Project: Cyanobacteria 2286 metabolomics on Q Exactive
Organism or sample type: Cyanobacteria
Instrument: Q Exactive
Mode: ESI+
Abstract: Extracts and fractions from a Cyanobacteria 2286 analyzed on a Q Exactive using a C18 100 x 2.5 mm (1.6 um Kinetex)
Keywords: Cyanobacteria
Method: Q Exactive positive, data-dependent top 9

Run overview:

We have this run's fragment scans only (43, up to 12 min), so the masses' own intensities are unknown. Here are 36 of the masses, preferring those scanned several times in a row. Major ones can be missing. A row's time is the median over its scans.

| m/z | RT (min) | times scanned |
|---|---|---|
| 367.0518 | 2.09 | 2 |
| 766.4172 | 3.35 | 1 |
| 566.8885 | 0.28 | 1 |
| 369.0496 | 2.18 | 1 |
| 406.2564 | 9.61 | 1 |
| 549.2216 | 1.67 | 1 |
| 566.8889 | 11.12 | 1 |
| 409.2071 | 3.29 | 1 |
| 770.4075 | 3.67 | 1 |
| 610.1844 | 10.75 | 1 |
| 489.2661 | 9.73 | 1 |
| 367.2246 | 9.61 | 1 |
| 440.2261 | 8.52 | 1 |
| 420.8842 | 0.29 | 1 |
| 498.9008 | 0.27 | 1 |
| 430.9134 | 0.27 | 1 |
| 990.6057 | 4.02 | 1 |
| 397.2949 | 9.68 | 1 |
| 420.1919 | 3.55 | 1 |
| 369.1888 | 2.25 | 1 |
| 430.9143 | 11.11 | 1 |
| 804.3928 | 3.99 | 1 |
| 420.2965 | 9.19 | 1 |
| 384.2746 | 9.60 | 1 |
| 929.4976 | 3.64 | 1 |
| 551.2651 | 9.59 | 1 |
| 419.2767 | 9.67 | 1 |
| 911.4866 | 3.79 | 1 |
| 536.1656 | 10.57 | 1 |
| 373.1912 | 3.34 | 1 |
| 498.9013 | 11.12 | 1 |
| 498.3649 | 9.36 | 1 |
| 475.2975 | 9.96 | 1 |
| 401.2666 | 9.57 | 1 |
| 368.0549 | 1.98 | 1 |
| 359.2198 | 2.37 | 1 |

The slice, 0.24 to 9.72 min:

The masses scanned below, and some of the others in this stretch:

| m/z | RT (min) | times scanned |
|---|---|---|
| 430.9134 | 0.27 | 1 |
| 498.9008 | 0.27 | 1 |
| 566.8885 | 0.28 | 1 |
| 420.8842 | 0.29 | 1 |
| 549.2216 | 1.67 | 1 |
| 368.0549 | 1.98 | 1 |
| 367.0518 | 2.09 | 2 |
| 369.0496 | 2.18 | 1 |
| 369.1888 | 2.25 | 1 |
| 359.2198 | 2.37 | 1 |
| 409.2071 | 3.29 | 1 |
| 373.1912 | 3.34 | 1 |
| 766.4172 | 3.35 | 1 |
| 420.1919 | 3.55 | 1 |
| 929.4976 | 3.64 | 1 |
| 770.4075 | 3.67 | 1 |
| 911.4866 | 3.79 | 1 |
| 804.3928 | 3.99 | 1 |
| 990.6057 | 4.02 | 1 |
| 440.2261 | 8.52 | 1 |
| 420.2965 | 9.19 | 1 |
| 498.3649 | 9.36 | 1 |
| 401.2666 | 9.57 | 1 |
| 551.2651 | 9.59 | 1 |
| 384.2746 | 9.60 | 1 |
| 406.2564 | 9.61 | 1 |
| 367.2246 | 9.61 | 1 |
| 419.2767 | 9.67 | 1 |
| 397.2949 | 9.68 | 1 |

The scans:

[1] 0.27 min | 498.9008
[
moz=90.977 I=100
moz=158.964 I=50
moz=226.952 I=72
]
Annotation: Likely salt cluster ion. Confidence 0.96.

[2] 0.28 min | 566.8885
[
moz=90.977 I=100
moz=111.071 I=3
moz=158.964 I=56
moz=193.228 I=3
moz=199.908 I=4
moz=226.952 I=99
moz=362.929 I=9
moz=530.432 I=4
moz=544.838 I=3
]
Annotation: Likely salt cluster ion. Confidence 0.80.

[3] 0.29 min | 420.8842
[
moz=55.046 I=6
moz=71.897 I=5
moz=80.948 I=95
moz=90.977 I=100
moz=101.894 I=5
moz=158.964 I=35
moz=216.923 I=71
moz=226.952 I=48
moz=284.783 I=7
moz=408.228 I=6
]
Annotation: Likely inorganic or metal-containing ion. Confidence 0.80.

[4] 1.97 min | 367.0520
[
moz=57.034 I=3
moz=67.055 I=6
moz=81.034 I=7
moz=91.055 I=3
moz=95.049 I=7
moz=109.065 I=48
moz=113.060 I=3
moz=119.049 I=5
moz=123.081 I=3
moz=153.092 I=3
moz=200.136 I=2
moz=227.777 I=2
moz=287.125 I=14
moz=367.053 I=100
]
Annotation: Small ions: 91.055 C7H7+, 81.034 C5H5O+, 67.055 C5H7+, 57.034 C3H5O+.

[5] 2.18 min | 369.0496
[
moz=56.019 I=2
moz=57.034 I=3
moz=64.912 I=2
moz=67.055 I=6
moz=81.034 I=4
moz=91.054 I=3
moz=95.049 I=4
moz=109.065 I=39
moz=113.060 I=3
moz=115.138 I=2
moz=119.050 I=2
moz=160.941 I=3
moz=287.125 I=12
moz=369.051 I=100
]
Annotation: Small ions: 113.060 C6H9O2+, 91.054 C7H7+, 81.034 C5H5O+, 67.055 C5H7+, 57.034 C3H5O+.

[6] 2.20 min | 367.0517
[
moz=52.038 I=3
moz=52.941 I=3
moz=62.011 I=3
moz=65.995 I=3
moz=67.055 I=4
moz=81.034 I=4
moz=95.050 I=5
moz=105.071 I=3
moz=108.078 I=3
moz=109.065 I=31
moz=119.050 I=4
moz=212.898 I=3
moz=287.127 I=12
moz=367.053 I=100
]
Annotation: Small ions: 95.050 C6H7O+, 81.034 C5H5O+, 67.055 C5H7+.

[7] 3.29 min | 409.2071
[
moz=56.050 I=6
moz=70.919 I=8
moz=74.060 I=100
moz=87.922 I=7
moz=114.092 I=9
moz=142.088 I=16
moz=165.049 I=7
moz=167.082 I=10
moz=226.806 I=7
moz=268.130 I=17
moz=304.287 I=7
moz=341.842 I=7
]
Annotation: Small ions: 114.092 C6H12NO+, 74.060 C3H8NO+, 56.050 C3H6N+.

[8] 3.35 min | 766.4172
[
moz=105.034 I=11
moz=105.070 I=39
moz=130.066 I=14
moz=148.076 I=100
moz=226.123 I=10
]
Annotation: Small ions: 130.066 C9H8N+, 105.070 C8H9+.

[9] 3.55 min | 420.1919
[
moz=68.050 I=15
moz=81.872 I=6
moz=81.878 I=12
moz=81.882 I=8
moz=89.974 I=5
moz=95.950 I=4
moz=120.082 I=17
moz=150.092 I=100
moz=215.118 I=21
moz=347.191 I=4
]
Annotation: Ion formula probably C24H26N3O4+. Confidence 0.70.
Peak assignments:
68.050 C4H6N+
120.082 C8H10N+
150.092 C9H12NO+
215.118 C13H15N2O+
Chance of each structure for C24H25N3O4 [M+H]+:
0.16 CN1C(=O)C(Cc2ccccc2)NC(=O)C2CC=CN2C(=O)C1Cc1ccc(O)cc1 (in silico)
0.84 not listed

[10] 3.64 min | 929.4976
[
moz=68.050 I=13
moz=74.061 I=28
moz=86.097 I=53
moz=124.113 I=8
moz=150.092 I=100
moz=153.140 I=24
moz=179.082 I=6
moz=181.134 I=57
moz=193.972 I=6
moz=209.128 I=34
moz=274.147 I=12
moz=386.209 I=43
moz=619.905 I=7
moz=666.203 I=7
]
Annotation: Small ions: 153.140 C9H17N2+, 124.113 C8H14N+, 86.097 C5H12N+, 74.061 C3H8NO+, 68.050 C4H6N+.

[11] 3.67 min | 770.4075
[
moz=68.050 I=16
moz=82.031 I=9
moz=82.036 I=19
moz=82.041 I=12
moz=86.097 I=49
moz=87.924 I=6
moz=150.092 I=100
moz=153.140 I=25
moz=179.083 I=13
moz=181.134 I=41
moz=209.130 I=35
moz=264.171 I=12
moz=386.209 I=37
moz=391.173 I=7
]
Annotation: Small ions: 153.140 C9H17N2+, 86.097 C5H12N+, 68.050 C4H6N+.

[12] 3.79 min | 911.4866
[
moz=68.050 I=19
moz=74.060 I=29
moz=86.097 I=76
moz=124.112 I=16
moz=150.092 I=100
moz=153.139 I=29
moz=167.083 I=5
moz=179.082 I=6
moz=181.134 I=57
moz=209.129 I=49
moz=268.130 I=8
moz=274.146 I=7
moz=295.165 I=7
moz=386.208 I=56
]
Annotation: Small ions: 153.139 C9H17N2+, 124.112 C8H14N+, 86.097 C5H12N+, 74.060 C3H8NO+, 68.050 C4H6N+.

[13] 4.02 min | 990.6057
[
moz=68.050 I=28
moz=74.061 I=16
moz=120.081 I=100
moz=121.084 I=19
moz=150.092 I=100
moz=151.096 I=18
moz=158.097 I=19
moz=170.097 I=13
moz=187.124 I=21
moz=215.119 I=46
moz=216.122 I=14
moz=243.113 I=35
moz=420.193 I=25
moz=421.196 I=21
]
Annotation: Small ions: 170.097 C12H12N+, 158.097 C11H12N+, 120.081 C8H10N+, 74.061 C3H8NO+, 68.050 C4H6N+.

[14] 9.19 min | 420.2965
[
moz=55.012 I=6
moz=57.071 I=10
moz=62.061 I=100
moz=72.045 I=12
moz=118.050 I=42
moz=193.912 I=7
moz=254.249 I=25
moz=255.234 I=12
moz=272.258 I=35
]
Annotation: Formula candidates: C21H42NO7+, score 0.84. Assuming C21H42NO7+: peaks explained: 272.258 C16H34NO2+, 255.234 C16H31O2+, 254.249 C16H32NO+, 57.071 C4H9+.

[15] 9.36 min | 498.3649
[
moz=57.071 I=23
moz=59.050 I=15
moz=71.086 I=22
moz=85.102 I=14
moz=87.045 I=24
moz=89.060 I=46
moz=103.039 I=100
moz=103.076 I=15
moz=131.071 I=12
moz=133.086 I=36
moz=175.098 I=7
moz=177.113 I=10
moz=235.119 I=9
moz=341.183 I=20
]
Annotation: [M+NH4]+ of C24H48O9; a weak lead is CCCCCCCCCCOCCOCCOCCOCCOCCOCCOCC(=O)O or something close to it. Confidence 0.58.
Peak assignments:
57.071 C4H9+
59.050 C3H7O+
71.086 C5H11+
85.102 C6H13+
87.045 C4H7O2+
89.060 C4H9O2+
103.039 C4H7O3+
103.076 C5H11O2+
131.071 C6H11O3+
133.086 C6H13O3+
175.098 C8H15O4+
177.113 C8H17O4+
235.119 C10H19O6+
341.183 C14H29O9+

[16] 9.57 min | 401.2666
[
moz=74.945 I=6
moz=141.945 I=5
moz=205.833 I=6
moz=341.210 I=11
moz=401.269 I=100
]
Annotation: Ion formula probably C23H38NaO4+.

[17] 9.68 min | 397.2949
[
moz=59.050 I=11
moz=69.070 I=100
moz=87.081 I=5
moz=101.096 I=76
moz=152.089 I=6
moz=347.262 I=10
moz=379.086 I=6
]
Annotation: C23H41O5+; most likely C23H40O5 as [M+H]+. No structure assigned. Confidence 0.75.
Peak assignments:
59.050 C3H7O+
69.070 C5H9+
87.081 C5H11O+
101.096 C6H13O+

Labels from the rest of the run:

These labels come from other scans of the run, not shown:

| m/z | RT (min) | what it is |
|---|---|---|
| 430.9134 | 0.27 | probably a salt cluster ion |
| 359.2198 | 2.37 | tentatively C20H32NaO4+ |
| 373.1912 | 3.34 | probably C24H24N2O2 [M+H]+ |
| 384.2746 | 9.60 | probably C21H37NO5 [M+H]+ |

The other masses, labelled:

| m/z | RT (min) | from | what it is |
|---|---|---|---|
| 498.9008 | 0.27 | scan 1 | probably a salt cluster ion |
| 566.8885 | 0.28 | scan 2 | probably a salt cluster ion |
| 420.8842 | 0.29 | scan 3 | probably an inorganic or metal-containing ion |
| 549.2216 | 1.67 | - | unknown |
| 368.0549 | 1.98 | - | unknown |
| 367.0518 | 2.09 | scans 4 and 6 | unknown |
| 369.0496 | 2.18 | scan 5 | unknown |
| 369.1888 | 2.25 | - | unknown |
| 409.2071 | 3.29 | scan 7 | unknown |
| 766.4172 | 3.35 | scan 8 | unknown |
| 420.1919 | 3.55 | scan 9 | tentatively C24H26N3O4+ |
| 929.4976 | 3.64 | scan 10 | unknown |
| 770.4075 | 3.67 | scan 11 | unknown |
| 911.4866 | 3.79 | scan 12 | unknown |
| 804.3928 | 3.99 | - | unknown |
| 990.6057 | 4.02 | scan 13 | unknown |
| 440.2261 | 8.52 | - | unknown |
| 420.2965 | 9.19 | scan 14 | unknown |
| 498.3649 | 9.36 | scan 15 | tentatively CCCCCCCCCCOCCOCCOCCOCCOCCOCCOCC(=O)O or an isomer, C24H48O9 [M+NH4]+, usually a lab contaminant |
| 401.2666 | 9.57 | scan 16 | tentatively C23H38NaO4+ |
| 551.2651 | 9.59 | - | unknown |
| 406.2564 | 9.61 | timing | probably [M+Na]+ of the molecule that gives 384.2746 (C21H37NO5) |
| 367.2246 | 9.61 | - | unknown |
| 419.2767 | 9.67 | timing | probably [M+Na]+ of the molecule that gives 397.2949 (C23H40O5) |
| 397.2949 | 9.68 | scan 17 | probably C23H40O5 [M+H]+ |

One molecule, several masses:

- At 9.60 min, 2 masses probably come from one molecule, C21H37NO5: 384.2746 [M+H]+ and 406.2564 [M+Na]+.
- At 9.68 min, 2 masses probably come from one molecule, C23H40O5: 397.2949 [M+H]+ and 419.2767 [M+Na]+.